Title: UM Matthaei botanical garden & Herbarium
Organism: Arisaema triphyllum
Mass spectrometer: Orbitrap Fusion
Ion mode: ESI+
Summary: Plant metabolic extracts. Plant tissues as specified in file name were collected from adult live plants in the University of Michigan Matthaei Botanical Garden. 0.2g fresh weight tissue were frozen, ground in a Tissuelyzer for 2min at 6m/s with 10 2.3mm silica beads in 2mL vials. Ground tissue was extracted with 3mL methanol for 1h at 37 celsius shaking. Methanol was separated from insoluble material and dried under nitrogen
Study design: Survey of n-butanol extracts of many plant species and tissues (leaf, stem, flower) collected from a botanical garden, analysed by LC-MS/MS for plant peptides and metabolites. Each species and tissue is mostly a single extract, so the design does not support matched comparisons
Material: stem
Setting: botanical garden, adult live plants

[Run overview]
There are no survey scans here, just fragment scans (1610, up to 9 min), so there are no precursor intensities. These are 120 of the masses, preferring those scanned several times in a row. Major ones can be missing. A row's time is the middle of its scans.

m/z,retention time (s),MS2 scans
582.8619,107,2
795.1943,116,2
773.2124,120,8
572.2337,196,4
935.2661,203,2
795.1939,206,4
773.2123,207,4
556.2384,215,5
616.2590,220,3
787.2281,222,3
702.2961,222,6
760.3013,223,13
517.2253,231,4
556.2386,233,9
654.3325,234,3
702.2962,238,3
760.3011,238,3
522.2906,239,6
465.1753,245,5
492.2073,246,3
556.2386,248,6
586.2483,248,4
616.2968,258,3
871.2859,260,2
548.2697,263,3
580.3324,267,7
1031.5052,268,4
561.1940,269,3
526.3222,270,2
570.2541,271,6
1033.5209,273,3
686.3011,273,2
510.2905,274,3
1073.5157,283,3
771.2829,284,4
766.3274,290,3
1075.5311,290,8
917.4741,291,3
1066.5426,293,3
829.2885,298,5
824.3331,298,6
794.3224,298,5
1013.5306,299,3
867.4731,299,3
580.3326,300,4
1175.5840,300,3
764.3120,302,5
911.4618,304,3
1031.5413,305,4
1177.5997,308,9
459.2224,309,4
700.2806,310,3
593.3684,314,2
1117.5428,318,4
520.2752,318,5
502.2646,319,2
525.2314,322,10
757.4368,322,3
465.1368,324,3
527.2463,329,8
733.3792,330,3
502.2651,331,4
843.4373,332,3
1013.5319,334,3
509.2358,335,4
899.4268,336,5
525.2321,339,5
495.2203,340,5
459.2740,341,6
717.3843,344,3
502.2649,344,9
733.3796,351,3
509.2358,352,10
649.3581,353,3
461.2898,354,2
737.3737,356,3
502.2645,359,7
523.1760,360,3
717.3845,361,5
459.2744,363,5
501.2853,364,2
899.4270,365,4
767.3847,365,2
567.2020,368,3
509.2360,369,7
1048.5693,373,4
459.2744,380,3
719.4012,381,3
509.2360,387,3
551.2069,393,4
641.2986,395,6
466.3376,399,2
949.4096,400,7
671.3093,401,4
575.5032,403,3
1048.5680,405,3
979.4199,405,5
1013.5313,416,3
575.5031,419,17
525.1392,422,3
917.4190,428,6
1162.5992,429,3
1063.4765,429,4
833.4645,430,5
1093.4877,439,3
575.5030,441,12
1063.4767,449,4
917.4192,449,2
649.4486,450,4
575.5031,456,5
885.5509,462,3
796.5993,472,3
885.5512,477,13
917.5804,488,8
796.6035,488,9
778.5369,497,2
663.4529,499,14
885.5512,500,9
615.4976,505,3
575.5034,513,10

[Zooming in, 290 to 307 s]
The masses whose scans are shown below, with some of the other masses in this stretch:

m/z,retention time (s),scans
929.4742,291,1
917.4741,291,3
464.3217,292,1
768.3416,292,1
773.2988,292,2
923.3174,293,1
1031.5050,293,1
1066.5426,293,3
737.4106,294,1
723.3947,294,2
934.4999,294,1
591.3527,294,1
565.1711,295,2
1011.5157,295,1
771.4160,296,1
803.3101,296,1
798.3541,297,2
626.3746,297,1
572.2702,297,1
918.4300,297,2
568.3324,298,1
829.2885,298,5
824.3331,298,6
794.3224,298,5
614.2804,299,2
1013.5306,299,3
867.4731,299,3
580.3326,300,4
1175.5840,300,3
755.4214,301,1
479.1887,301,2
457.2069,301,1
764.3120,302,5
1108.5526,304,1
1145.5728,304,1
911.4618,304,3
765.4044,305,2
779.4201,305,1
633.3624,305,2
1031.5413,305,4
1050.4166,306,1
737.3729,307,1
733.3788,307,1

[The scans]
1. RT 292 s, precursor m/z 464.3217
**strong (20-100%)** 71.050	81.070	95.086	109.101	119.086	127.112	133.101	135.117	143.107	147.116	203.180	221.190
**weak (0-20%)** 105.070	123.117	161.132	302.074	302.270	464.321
Likely formula C23H42O8 ([M+NH4]+, ion C23H46NO8+). (p = 0.96).
Fragment ions: 71.050 = C4H7O+; 81.070 = C6H9+; 95.086 = C7H11+; 105.070 = C8H9+; 109.101 = C8H13+; 119.086 = C9H11+; 123.117 = C9H15+; 127.112 = C8H15O+; 133.101 = C10H13+; 135.117 = C10H15+; 143.107 = C8H15O2+; 147.116 = C11H15+; 161.132 = C12H17+; 203.180 = C15H23+; 221.190 = C15H25O+; 302.270 = C17H36NO3+; 464.321 = precursor

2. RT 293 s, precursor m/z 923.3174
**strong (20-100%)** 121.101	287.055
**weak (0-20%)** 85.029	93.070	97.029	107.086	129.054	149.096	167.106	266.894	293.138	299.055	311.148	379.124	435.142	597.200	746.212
Tentatively C=CC(C)(O)CCC=C(C)C(=O)OC1C(O)C(C)OC(Oc2cc(O)c3c(=O)c(OC4OC(CO)C(O)C(O)C4OC4OC(CO)C(O)C(O)C4O)c(-c4ccc(O)cc4)oc3c2)C1O or a related isomer (C43H54O22, [M+H]+). (p = 0.52).
Possible structures for C43H54O22 [M+H]+ (probability): 0.12 C=CC(C)(O)CCC=C(C)C(=O)OC1C(O)C(C)OC(Oc2cc(O)c3c(=O)c(OC4OC(CO)C(O)C(O)C4OC4OC(CO)C(O)C(O)C4O)c(-c4ccc(O)cc4)oc3c2)C1O; 0.04 C=CC(C)(O)CCC=C(C)C(=O)OC1C(Oc2cc(O)c3c(=O)c(OC4OC(CO)C(O)C(O)C4OC4OC(CO)C(O)C(O)C4O)c(-c4ccc(O)cc4)oc3c2)OC(C)C(O)C1O; 0.84 not listed
Fragment ions: 85.029 = C4H5O2+; 93.070 = C7H9+; 121.101 = C9H13+; 149.096 = C10H13O+; 287.055 = C15H11O6+; 293.138 = C16H21O5+; 299.055 = C16H11O6+; 311.148 = C16H23O6+; 597.200 = C24H37O17+

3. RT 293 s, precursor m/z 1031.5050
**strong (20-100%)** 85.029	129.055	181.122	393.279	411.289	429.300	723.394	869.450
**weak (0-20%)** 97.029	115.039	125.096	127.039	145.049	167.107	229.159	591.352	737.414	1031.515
Ion formula C50H79O22+; adduct and structure open. (p = 0.99).
Fragment ions: 85.029 = C4H5O2+; 97.029 = C5H5O2+; 115.039 = C5H7O3+; 125.096 = C8H13O+; 127.039 = C6H7O3+; 129.055 = C6H9O3+; 145.049 = C6H9O4+; 167.107 = C10H15O2+; 181.122 = C11H17O2+; 229.159 = C16H21O+; 393.279 = C27H37O2+; 411.289 = C27H39O3+; 429.300 = C27H41O4+; 591.352 = C33H51O9+; 723.394 = C38H59O13+; 869.450 = C44H69O17+; 1031.515 = precursor

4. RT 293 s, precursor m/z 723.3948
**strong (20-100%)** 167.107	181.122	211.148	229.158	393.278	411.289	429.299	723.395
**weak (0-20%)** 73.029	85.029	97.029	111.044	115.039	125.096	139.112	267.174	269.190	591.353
Ion formula C38H59O13+; adduct and structure open. (p = 0.98).
Fragment ions: 73.029 = C3H5O2+; 85.029 = C4H5O2+; 97.029 = C5H5O2+; 111.044 = C6H7O2+; 115.039 = C5H7O3+; 125.096 = C8H13O+; 139.112 = C9H15O+; 167.107 = C10H15O2+; 181.122 = C11H17O2+; 211.148 = C16H19+; 229.158 = C16H21O+; 267.174 = C19H23O+; 269.190 = C19H25O+; 393.278 = C27H37O2+; 411.289 = C27H39O3+; 429.299 = C27H41O4+; 591.353 = C33H51O9+; 723.395 = precursor

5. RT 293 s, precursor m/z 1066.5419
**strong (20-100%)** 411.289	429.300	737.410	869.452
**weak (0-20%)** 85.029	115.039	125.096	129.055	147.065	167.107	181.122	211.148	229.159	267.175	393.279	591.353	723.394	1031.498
Likely formula C50H80O23 ([M+NH4]+, ion C50H84NO23+). (p = 0.99).
Possible structures for C50H80O23 [M+NH4]+ (probability): 0.08 CC(CCC1(O)OC2CC3C4CC=C5CC(OC6OC(CO)C(OC7OCC(O)C(O)C7O)C(O)C6OC6OC(C)C(O)C(O)C6O)CCC5(C)C4CC(=O)C3(C)C2C1C)COC1OC(CO)C(O)C(O)C1O; 0.04 Ruscoside, C=C(CCC1(O)OC2CC3C4CC=C5CC(OC6OCC(O)C(O)C6OC6OC(C)C(O)C(OC7OC(CO)C(O)C(O)C7O)C6O)CC(O)C5(C)C4CCC3(C)C2C1C)COC1OC(CO)C(O)C(O)C1O; 0.88 not listed
Fragment ions: 85.029 = C4H5O2+; 129.055 = C6H9O3+; 167.107 = C10H15O2+; 181.122 = C11H17O2+; 229.159 = C16H21O+; 393.279 = C27H37O2+; 411.289 = C27H39O3+; 429.300 = C27H41O4+; 591.353 = C33H51O9+; 723.394 = C38H59O13+; 737.410 = C39H61O13+; 869.452 = C44H69O17+

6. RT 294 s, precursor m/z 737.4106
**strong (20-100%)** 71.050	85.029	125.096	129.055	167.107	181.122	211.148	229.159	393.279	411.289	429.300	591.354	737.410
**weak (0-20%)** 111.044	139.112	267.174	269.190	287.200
Ion formula C39H61O13+; adduct and structure open. (p = 0.99).
Fragment ions: 71.050 = C4H7O+; 85.029 = C4H5O2+; 111.044 = C6H7O2+; 125.096 = C8H13O+; 129.055 = C6H9O3+; 139.112 = C9H15O+; 167.107 = C10H15O2+; 181.122 = C11H17O2+; 211.148 = C16H19+; 229.159 = C16H21O+; 267.174 = C19H23O+; 269.190 = C19H25O+; 287.200 = C19H27O2+; 393.279 = C27H37O2+; 411.289 = C27H39O3+; 429.300 = C27H41O4+; 591.354 = C33H51O9+; 737.410 = precursor

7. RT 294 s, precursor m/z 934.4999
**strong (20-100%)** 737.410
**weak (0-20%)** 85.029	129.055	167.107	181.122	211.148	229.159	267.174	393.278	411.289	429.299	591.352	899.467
Likely formula C45H72O19 ([M+NH4]+, ion C45H76NO19+). (p = 0.78).
Possible structures for C45H72O19 [M+NH4]+ (probability): 0.17 CC(CCC1(O)OC2CC3C4CC=C5CC(OC6OC(C)C(OC7OC(CO)C(O)C(O)C7O)C(O)C6O)CCC5(C)C4CC(=O)C3(C)C2C1C)COC1OC(CO)C(O)C(O)C1O; 0.13 C=C(CCC1(O)OC2CC3C4CC=C5CC(OC6OC(CO)C(OC7OC(C)C(O)C(O)C7O)C(O)C6O)CC(O)C5(C)C4CCC3(C)C2C1C)COC1OC(CO)C(O)C(O)C1O; 0.12 CC1COC2(CC1O)OC1CC3C4CC=C5CC(OC6OC(CO)C(O)C(OC7OC(CO)C(O)C(O)C7O)C6OC6OC(C)C(O)C(O)C6O)CCC5(C)C4CCC3(C)C1(O)C2C; 0.08 CC1OC(OC2C(OC3CCC4(C)C(=CCC5C4CCC4(C)C5CC5OC6(CCC(CO)CO6)C(C)C54O)C3)OC(CO)C(OC3OC(CO)C(O)C(O)C3O)C2O)C(O)C(O)C1O; 0.05 CC1CCC2(OC1)OC1CC3(O)C4CC=C5CC(OC6OC(CO)C(O)C(OC7OC(CO)C(O)C(O)C7OC7OC(C)C(O)C(O)C7O)C6O)CCC5(C)C4CCC3(C)C1(O)C2C; 0.45 not listed
Fragment ions: 85.029 = C4H5O2+; 181.122 = C11H17O2+; 229.159 = C16H21O+; 393.278 = C27H37O2+; 411.289 = C27H39O3+; 429.299 = C27H41O4+; 591.352 = C33H51O9+; 737.410 = C39H61O13+

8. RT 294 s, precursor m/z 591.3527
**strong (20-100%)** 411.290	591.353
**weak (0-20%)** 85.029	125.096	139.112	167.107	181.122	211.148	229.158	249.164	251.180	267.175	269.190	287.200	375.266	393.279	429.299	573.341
Ion formula C33H51O9+; adduct and structure open. (p = 0.99). Likely class: Steroids and steroid derivatives.
Fragment ions: 85.029 = C4H5O2+; 125.096 = C8H13O+; 139.112 = C9H15O+; 167.107 = C10H15O2+; 181.122 = C11H17O2+; 211.148 = C16H19+; 229.158 = C16H21O+; 249.164 = C19H21+; 251.180 = C19H23+; 267.175 = C19H23O+; 269.190 = C19H25O+; 287.200 = C19H27O2+; 393.279 = C27H37O2+; 411.290 = C27H39O3+; 429.299 = C27H41O4+; 573.341 = C33H49O8+ (loss of H2O); 591.353 = precursor

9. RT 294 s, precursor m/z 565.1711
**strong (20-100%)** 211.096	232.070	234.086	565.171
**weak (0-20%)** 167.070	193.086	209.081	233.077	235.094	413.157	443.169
Likely formula C25H34O11S ([M+Na]+, ion C25H34NaO11S+). (p = 0.76).
Fragment ions: 193.086 = C11H13O3+; 211.096 = C11H15O4+; 232.070 = C11H13NaO4+•; 234.086 = C11H15NaO4+•; 235.094 = C11H16NaO4+; 413.157 = C21H26NaO7+; 565.171 = precursor

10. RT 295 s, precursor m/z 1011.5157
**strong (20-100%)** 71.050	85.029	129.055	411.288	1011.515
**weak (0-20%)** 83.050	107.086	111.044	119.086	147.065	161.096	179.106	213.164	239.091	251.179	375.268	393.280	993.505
Tentatively CC1COC2(CC1O)OC1CC3C4CC=C5CC(OC6OC(CO)C(OC7OC(C)C(OC8OC(CO)C(O)C(O)C8O)C(O)C7O)C(O)C6OC6OC(C)C(O)C(O)C6O)CCC5(C)C4CCC3(C)C1C2C or a related isomer (C51H82O22, [M+H-2H2O]+). (p = 0.51). Likely class: Steroids and steroid derivatives.
Fragment ions: 71.050 = C4H7O+; 83.050 = C5H7O+; 85.029 = C4H5O2+; 107.086 = C8H11+; 111.044 = C6H7O2+; 119.086 = C9H11+; 129.055 = C6H9O3+; 147.065 = C6H11O4+; 161.096 = C11H13O+; 179.106 = C11H15O2+; 213.164 = C16H21+; 239.091 = C12H15O5+; 251.179 = C19H23+; 375.268 = C27H35O+; 393.280 = C27H37O2+; 411.288 = C27H39O3+; 993.505 = C51H77O19+ (loss of H2O); 1011.515 = precursor

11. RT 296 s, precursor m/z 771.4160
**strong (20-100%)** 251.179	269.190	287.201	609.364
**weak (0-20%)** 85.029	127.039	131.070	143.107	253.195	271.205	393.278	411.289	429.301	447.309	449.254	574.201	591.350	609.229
Likely formula C39H62O15 ([M+H]+, ion C39H63O15+). (p = 0.92).
Possible structures for C39H62O15 [M+H]+ (probability): 0.14 CC1C2C(CC3C4CC=C5CC(OC6OC(CO)C(O)C(O)C6O)CC(O)C5(C)C4CCC32C)OC12CCC(C)(COC1OC(CO)C(O)C(O)C1O)O2; 0.86 not listed
Fragment ions: 85.029 = C4H5O2+; 127.039 = C6H7O3+; 131.070 = C6H11O3+; 251.179 = C19H23+; 253.195 = C19H25+; 269.190 = C19H25O+; 271.205 = C19H27O+; 287.201 = C19H27O2+; 393.278 = C27H37O2+; 411.289 = C27H39O3+; 429.301 = C27H41O4+; 447.309 = C27H43O5+; 449.254 = C25H37O7+; 609.364 = C33H53O10+

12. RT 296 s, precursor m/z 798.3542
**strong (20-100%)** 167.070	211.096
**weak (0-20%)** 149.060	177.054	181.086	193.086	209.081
Likely formula C38H52O17 ([M+NH4]+, ion C38H56NO17+). (p = 0.84).
Fragment ions: 167.070 = C9H11O3+; 181.086 = C10H13O3+; 193.086 = C11H13O3+; 209.081 = C11H13O4+; 211.096 = C11H15O4+

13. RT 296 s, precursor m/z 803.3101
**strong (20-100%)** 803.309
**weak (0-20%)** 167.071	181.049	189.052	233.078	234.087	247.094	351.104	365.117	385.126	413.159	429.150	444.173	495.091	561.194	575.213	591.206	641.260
Appears at about the same time as scan 12, and the two masses fit one molecule, C38H52O17, as [M+NH4]+ there and [M+Na]+ here. The ion is then C38H52NaO17+.
Fragment ions: 167.071 = C9H11O3+; 181.049 = C9H9O4+; 189.052 = C9H10NaO3+; 233.078 = C11H14NaO4+; 234.087 = C11H15NaO4+•; 247.094 = C12H16NaO4+; 351.104 = C15H20NaO8+; 365.117 = C25H17O3+; 385.126 = C19H22NaO7+; 413.159 = C23H25O7+; 429.150 = C30H21O3+; 495.091 = C23H20NaO11+; 561.194 = C26H34NaO12+; 575.213 = C29H35O12+; 641.260 = C34H41O12+; 803.309 = precursor

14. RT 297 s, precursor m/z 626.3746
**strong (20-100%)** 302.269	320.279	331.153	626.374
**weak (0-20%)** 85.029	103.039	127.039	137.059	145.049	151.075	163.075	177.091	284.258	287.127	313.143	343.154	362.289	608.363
Best ion formula, uncertain: C29H56NO13+. (p = 0.79).
Fragment ions: 85.029 = C4H5O2+; 103.039 = C4H7O3+; 127.039 = C6H7O3+; 137.059 = C8H9O2+; 145.049 = C6H9O4+; 151.075 = C9H11O2+; 163.075 = C10H11O2+; 177.091 = C11H13O2+; 284.258 = C17H34NO2+; 287.127 = C17H19O4+; 302.269 = C17H36NO3+; 313.143 = C19H21O4+; 320.279 = C17H38NO4+; 331.153 = C19H23O5+; 343.154 = C20H23O5+; 362.289 = C19H40NO5+; 608.363 = C29H54NO12+ (loss of H2O); 626.374 = precursor

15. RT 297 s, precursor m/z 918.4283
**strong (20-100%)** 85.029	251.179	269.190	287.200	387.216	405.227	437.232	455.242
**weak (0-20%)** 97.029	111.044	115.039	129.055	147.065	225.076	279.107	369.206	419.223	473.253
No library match. No formula scored well. Fragments with one fitting formula: 147.065 C6H11O4+, 129.055 C6H9O3+, 115.039 C5H7O3+, 111.044 C6H7O2+, 97.029 C5H5O2+, 85.029 C4H5O2+.

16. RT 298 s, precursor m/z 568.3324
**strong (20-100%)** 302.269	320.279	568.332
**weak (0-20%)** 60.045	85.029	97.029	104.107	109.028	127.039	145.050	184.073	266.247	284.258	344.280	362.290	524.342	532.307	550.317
Likely formula C26H49NO12 ([M+H]+, ion C26H50NO12+). (p = 0.96).
Fragment ions: 85.029 = C4H5O2+; 104.107 = C5H14NO+; 127.039 = C6H7O3+; 284.258 = C17H34NO2+; 302.269 = C17H36NO3+; 320.279 = C17H38NO4+; 362.290 = C19H40NO5+; 568.332 = precursor

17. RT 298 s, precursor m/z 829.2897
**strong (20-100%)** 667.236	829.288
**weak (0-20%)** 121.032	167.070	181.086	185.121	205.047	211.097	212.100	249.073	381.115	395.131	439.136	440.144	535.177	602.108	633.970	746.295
Likely formula C39H50O18 ([M+Na]+, ion C39H50NaO18+). (p = 0.94).
Possible structures for C39H50O18 [M+Na]+ (probability): 0.29 COc1cc(C2OCC3C(c4cc(OC)c(OC(CO)C(O)c5cc(OC)c(OC6OC(CO)C(O)C(O)C6O)c(OC)c5)c(OC)c4)OCC23)cc(OC)c1O; 0.07 COc1cc(C(O)C(CO)Oc2c(OC)cc(C3OCC4C(c5cc(OC)c(OC6OC(CO)C(O)C(O)C6O)c(OC)c5)OCC34)cc2OC)cc(OC)c1O; 0.03 COc1cc(C2OCC3C(c4cc(OC)c(OC(CO)C(O)c5ccc(OC)c(OC6OC(CO)C(O)C(O)C6O)c5OC)c(OC)c4)OCC23)cc(OC)c1O (in silico); 0.61 not listed
Fragment ions: 167.070 = C9H11O3+; 181.086 = C10H13O3+; 205.047 = C9H10NaO4+; 211.097 = C11H15O4+; 249.073 = C11H14NaO5+; 381.115 = C16H22NaO9+; 395.131 = C17H24NaO9+; 439.136 = C22H24NaO8+; 440.144 = C22H25NaO8+•; 535.177 = C24H32NaO12+; 667.236 = C33H40NaO13+; 829.288 = precursor

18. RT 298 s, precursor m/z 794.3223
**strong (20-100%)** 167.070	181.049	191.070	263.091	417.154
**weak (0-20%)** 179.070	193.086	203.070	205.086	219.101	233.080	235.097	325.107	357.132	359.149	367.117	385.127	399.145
Likely formula C38H48O17 ([M+NH4]+, ion C38H52NO17+). (p = 0.93).
Fragment ions: 167.070 = C9H11O3+; 179.070 = C10H11O3+; 181.049 = C9H9O4+; 191.070 = C11H11O3+; 193.086 = C11H13O3+; 203.070 = C12H11O3+; 205.086 = C12H13O3+; 219.101 = C13H15O3+; 233.080 = C13H13O4+; 235.097 = C13H15O4+; 263.091 = C14H15O5+; 325.107 = C19H17O5+; 359.149 = C20H23O6+; 385.127 = C21H21O7+; 399.145 = C22H23O7+; 417.154 = C22H25O8+

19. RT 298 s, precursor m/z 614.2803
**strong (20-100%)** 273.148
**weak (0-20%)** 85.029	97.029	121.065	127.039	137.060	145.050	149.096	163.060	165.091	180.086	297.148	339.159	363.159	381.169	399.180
Likely formula C29H40O13 ([M+NH4]+, ion C29H44NO13+). (p = 0.99).
Fragment ions: 85.029 = C4H5O2+; 127.039 = C6H7O3+; 145.050 = C6H9O4+; 149.096 = C10H13O+; 273.148 = C17H21O3+

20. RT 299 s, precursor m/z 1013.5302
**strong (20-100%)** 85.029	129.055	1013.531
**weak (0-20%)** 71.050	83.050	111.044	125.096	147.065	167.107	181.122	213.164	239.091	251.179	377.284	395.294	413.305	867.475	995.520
Tentatively CC1CCC2(OC1)OC1CC3C4CC=C5CC(OC6OC(CO)C(O)C(O)C6OC6OC(C)C(OC7OC(C)C(OC8OC(C)C(O)C(O)C8O)C(O)C7O)C(O)C6O)CCC5(C)C4CCC3(C)C1(O)C2C or a related isomer (C51H82O21, [M+H-H2O]+). (p = 0.52).
Fragment ions: 71.050 = C4H7O+; 83.050 = C5H7O+; 85.029 = C4H5O2+; 111.044 = C6H7O2+; 125.096 = C8H13O+; 129.055 = C6H9O3+; 147.065 = C6H11O4+; 167.107 = C10H15O2+; 181.122 = C11H17O2+; 213.164 = C16H21+; 239.091 = C12H15O5+; 251.179 = C19H23+; 377.284 = C27H37O+; 395.294 = C27H39O2+; 413.305 = C27H41O3+; 867.475 = C45H71O16+; 995.520 = C51H79O19+ (loss of H2O); 1013.531 = precursor

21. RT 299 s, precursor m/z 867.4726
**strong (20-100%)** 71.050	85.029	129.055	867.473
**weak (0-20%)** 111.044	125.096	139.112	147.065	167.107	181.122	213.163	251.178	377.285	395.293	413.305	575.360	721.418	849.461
Ion formula C45H71O16+; adduct and structure open. (p = 0.93).
Fragment ions: 71.050 = C4H7O+; 85.029 = C4H5O2+; 111.044 = C6H7O2+; 125.096 = C8H13O+; 129.055 = C6H9O3+; 139.112 = C9H15O+; 147.065 = C6H11O4+; 167.107 = C10H15O2+; 181.122 = C11H17O2+; 213.163 = C16H21+; 251.178 = C19H23+; 395.293 = C27H39O2+; 413.305 = C27H41O3+; 575.360 = C33H51O8+; 721.418 = C39H61O12+; 849.461 = C45H69O15+ (loss of H2O); 867.473 = precursor

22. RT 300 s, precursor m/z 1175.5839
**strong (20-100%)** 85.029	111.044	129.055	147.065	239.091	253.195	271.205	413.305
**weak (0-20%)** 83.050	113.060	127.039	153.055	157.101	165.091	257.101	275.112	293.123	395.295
Ion formula C57H91O25+; adduct and structure open. (p = 0.99).
Fragment ions: 83.050 = C5H7O+; 85.029 = C4H5O2+; 111.044 = C6H7O2+; 113.060 = C6H9O2+; 127.039 = C6H7O3+; 129.055 = C6H9O3+; 147.065 = C6H11O4+; 153.055 = C8H9O3+; 157.101 = C12H13+; 165.091 = C10H13O2+; 239.091 = C12H15O5+; 253.195 = C19H25+; 257.101 = C12H17O6+; 271.205 = C19H27O+; 275.112 = C12H19O7+; 293.123 = C12H21O8+; 395.295 = C27H39O2+; 413.305 = C27H41O3+

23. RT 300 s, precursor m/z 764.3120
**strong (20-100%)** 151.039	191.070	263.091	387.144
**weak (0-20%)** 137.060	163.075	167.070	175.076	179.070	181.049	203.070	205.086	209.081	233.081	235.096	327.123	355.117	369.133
Tentatively COc1cc(C2OC(c3cc(OC)c(OC(CO)C(O)c4ccc(OC5OC(CO)C(O)C(O)C5O)c(OC)c4)c(OC)c3)C3COCC23)ccc1O or a related isomer (C37H46O16, [M+NH4]+). (p = 0.52).
Fragment ions: 137.060 = C8H9O2+; 151.039 = C8H7O3+; 163.075 = C10H11O2+; 167.070 = C9H11O3+; 175.076 = C11H11O2+; 179.070 = C10H11O3+; 181.049 = C9H9O4+; 191.070 = C11H11O3+; 203.070 = C12H11O3+; 205.086 = C12H13O3+; 209.081 = C11H13O4+; 233.081 = C13H13O4+; 235.096 = C13H15O4+; 263.091 = C14H15O5+; 327.123 = C19H19O5+; 355.117 = C20H19O6+; 369.133 = C21H21O6+; 387.144 = C21H23O7+

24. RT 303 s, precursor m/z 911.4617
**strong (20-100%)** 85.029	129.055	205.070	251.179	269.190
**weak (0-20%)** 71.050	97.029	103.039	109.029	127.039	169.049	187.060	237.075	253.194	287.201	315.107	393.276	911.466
Ion formula C46H71O18+; adduct and structure open. (p = 0.94). Likely class: Steroids and steroid derivatives.
Fragment ions: 71.050 = C4H7O+; 85.029 = C4H5O2+; 97.029 = C5H5O2+; 103.039 = C4H7O3+; 109.029 = C6H5O2+; 127.039 = C6H7O3+; 129.055 = C6H9O3+; 169.049 = C8H9O4+; 187.060 = C8H11O5+; 205.070 = C8H13O6+; 237.075 = C12H13O5+; 251.179 = C19H23+; 269.190 = C19H25O+; 287.201 = C19H27O2+; 315.107 = C14H19O8+; 911.466 = precursor

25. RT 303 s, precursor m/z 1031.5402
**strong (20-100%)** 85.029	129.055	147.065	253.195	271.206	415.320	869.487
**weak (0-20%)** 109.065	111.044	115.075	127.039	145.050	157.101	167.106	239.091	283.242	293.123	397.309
Ion formula C51H83O21+; adduct and structure open. (p = 1.00).
Possible structures (probability): 0.29 Protodioscin, CC(CCC1(O)OC2CC3C4CC=C5CC(OC6OC(CO)C(OC7OC(C)C(O)C(O)C7O)C(O)C6OC6OC(C)C(O)C(O)C6O)CCC5(C)C4CCC3(C)C2C1C)COC1OC(CO)C(O)C(O)C1O as [M+H-H2O]+; 0.06 Pseudoprotodioscin, CC1=C(CCC(C)COC2OC(CO)C(O)C(O)C2O)OC2CC3C4CC=C5CC(OC6OC(CO)C(OC7OC(C)C(O)C(O)C7O)C(O)C6OC6OC(C)C(O)C(O)C6O)CCC5(C)C4CCC3(C)C12 as [M+H]+; 0.04 CC(CCC1(O)OC2CC3C4CC=C5CC(OC6OC(CO)C(O)C(OC7OC(C)C(O)C(O)C7O)C6OC6OC(C)C(O)C(O)C6O)CCC5(C)C4CCC3(C)C2C1C)COC1OC(CO)C(O)C(O)C1O as [M+H-H2O]+; 0.61 not listed
Fragment ions: 85.029 = C4H5O2+; 109.065 = C7H9O+; 111.044 = C6H7O2+; 115.075 = C6H11O2+; 127.039 = C6H7O3+; 129.055 = C6H9O3+; 145.050 = C6H9O4+; 147.065 = C6H11O4+; 157.101 = C12H13+; 167.106 = C10H15O2+; 239.091 = C12H15O5+; 253.195 = C19H25+; 271.206 = C19H27O+; 283.242 = C21H31+; 293.123 = C12H21O8+; 397.309 = C27H41O2+; 415.320 = C27H43O3+; 869.487 = C45H73O16+

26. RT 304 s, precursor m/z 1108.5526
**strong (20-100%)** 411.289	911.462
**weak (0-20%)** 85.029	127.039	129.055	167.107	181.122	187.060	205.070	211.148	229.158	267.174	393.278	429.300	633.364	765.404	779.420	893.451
Likely formula C52H82O24 ([M+NH4]+, ion C52H86NO24+). (p = 0.98).
Fragment ions: 85.029 = C4H5O2+; 129.055 = C6H9O3+; 167.107 = C10H15O2+; 181.122 = C11H17O2+; 187.060 = C8H11O5+; 205.070 = C8H13O6+; 211.148 = C16H19+; 229.158 = C16H21O+; 393.278 = C27H37O2+; 411.289 = C27H39O3+; 429.300 = C27H41O4+; 633.364 = C35H53O10+; 765.404 = C40H61O14+; 779.420 = C41H63O14+; 911.462 = C46H71O18+

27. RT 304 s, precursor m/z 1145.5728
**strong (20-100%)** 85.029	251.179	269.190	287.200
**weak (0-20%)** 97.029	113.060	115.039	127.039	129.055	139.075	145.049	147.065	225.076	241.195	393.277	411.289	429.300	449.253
Ion formula C56H89O24+; adduct and structure open. (p = 0.97).
Fragment ions: 85.029 = C4H5O2+; 97.029 = C5H5O2+; 127.039 = C6H7O3+; 129.055 = C6H9O3+; 139.075 = C8H11O2+; 145.049 = C6H9O4+; 147.065 = C6H11O4+; 241.195 = C18H25+; 251.179 = C19H23+; 269.190 = C19H25O+; 287.200 = C19H27O2+; 411.289 = C27H39O3+; 429.300 = C27H41O4+

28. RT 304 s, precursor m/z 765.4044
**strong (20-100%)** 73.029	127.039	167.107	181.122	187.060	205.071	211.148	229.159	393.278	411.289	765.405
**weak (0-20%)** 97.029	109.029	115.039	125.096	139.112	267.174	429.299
Likely formula C40H60O14 ([M+H]+, ion C40H61O14+). (p = 0.82).
Fragment ions: 73.029 = C3H5O2+; 97.029 = C5H5O2+; 109.029 = C6H5O2+; 115.039 = C5H7O3+; 125.096 = C8H13O+; 127.039 = C6H7O3+; 139.112 = C9H15O+; 167.107 = C10H15O2+; 181.122 = C11H17O2+; 187.060 = C8H11O5+; 205.071 = C8H13O6+; 211.148 = C16H19+; 229.159 = C16H21O+; 267.174 = C19H23O+; 393.278 = C27H37O2+; 411.289 = C27H39O3+; 429.299 = C27H41O4+; 765.405 = precursor

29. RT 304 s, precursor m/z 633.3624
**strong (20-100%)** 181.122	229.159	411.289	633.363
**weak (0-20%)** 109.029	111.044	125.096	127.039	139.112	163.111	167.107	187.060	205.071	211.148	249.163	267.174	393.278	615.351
Ion formula C35H53O10+; adduct and structure open. (p = 0.99).
Fragment ions: 109.029 = C6H5O2+; 111.044 = C6H7O2+; 125.096 = C8H13O+; 127.039 = C6H7O3+; 139.112 = C9H15O+; 163.111 = C11H15O+; 167.107 = C10H15O2+; 181.122 = C11H17O2+; 187.060 = C8H11O5+; 205.071 = C8H13O6+; 211.148 = C16H19+; 229.159 = C16H21O+; 249.163 = C19H21+; 267.174 = C19H23O+; 393.278 = C27H37O2+; 411.289 = C27H39O3+; 615.351 = C35H51O9+ (loss of H2O); 633.363 = precursor

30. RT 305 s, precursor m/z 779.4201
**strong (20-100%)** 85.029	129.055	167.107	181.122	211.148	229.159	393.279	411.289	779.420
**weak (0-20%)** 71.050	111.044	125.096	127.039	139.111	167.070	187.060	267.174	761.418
Best ion formula, uncertain: C41H63O14+. (p = 0.87).
Fragment ions: 71.050 = C4H7O+; 85.029 = C4H5O2+; 111.044 = C6H7O2+; 125.096 = C8H13O+; 127.039 = C6H7O3+; 129.055 = C6H9O3+; 139.111 = C9H15O+; 167.070 = C9H11O3+; 167.107 = C10H15O2+; 181.122 = C11H17O2+; 187.060 = C8H11O5+; 211.148 = C16H19+; 229.159 = C16H21O+; 267.174 = C19H23O+; 393.279 = C27H37O2+; 411.289 = C27H39O3+; 779.420 = precursor

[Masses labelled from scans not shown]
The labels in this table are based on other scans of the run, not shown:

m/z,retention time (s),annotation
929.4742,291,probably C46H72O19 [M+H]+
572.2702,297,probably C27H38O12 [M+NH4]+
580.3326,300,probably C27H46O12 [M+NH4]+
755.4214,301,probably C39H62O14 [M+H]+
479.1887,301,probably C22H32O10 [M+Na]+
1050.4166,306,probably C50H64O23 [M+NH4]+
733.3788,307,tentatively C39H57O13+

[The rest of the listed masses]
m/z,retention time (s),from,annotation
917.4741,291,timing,probably [M+H]+ of the molecule that gives 934.4999 (C45H72O19)
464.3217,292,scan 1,probably C23H42O8 [M+NH4]+
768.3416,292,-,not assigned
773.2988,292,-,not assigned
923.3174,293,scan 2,"tentatively C=CC(C)(O)CCC=C(C)C(=O)OC1C(O)C(C)OC(Oc2cc(O)c3c(=O)c(OC4OC(CO)C(O)C(O)C4OC4OC(CO)C(O)C(O)C4O)c(-c4ccc(O)cc4)oc3c2)C1O or an isomer, C43H54O22 [M+H]+"
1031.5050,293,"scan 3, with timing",probably [M+H-H2O]+ of the molecule that gives 1066.5426 (C50H80O23)
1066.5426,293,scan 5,probably C50H80O23 [M+NH4]+
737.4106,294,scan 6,C39H61O13+
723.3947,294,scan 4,C38H59O13+
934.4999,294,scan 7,probably C45H72O19 [M+NH4]+
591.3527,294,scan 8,C33H51O9+
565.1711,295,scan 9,probably C25H34O11S [M+Na]+
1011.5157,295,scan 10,"tentatively CC1COC2(CC1O)OC1CC3C4CC=C5CC(OC6OC(CO)C(OC7OC(C)C(OC8OC(CO)C(O)C(O)C8O)C(O)C7O)C(O)C6OC6OC(C)C(O)C(O)C6O)CCC5(C)C4CCC3(C)C1C2C or an isomer, C51H82O22 [M+H-2H2O]+"
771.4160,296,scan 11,probably C39H62O15 [M+H]+
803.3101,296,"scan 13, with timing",probably [M+Na]+ of the molecule that gives 798.3541 (C38H52O17)
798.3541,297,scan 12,probably C38H52O17 [M+NH4]+
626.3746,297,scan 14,tentatively C29H56NO13+
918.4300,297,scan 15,not assigned
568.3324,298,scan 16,probably C26H49NO12 [M+H]+
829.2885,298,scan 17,probably C39H50O18 [M+Na]+
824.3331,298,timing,probably [M+NH4]+ of the molecule that gives 829.2885 (C39H50O18)
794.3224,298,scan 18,probably C38H48O17 [M+NH4]+
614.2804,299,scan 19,probably C29H40O13 [M+NH4]+
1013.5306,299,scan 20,"tentatively CC1CCC2(OC1)OC1CC3C4CC=C5CC(OC6OC(CO)C(O)C(O)C6OC6OC(C)C(OC7OC(C)C(OC8OC(C)C(O)C(O)C8O)C(O)C7O)C(O)C6O)CCC5(C)C4CCC3(C)C1(O)C2C or an isomer, C51H82O21 [M+H-H2O]+"
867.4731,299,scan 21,C45H71O16+
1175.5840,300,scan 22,C57H91O25+
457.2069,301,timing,probably [M+H]+ of the molecule that gives 479.1887 (C22H32O10)
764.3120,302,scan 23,"tentatively COc1cc(C2OC(c3cc(OC)c(OC(CO)C(O)c4ccc(OC5OC(CO)C(O)C(O)C5O)c(OC)c4)c(OC)c3)C3COCC23)ccc1O or an isomer, C37H46O16 [M+NH4]+"
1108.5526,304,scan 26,probably C52H82O24 [M+NH4]+
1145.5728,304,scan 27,C56H89O24+
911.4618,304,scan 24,C46H71O18+
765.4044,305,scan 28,probably C40H60O14 [M+H]+
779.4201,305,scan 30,tentatively C41H63O14+
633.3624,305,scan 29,C35H53O10+
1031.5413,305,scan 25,C51H83O21+
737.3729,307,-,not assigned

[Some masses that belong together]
- At 293 s, 2 masses probably come from one molecule, C50H80O23: 1066.5426 [M+NH4]+ and 1031.5050 [M+H-H2O]+.
- At 294 s, 2 masses probably come from one molecule, C45H72O19: 934.4999 [M+NH4]+ and 917.4741 [M+H]+.
- At 297 s, 2 masses probably come from one molecule, C38H52O17: 798.3541 [M+NH4]+ and 803.3101 [M+Na]+.
- At 298 s, 2 masses probably come from one molecule, C39H50O18: 829.2885 [M+Na]+ and 824.3331 [M+NH4]+.
- At 301 s, 2 masses probably come from one molecule, C22H32O10: 479.1887 [M+Na]+ and 457.2069 [M+H]+.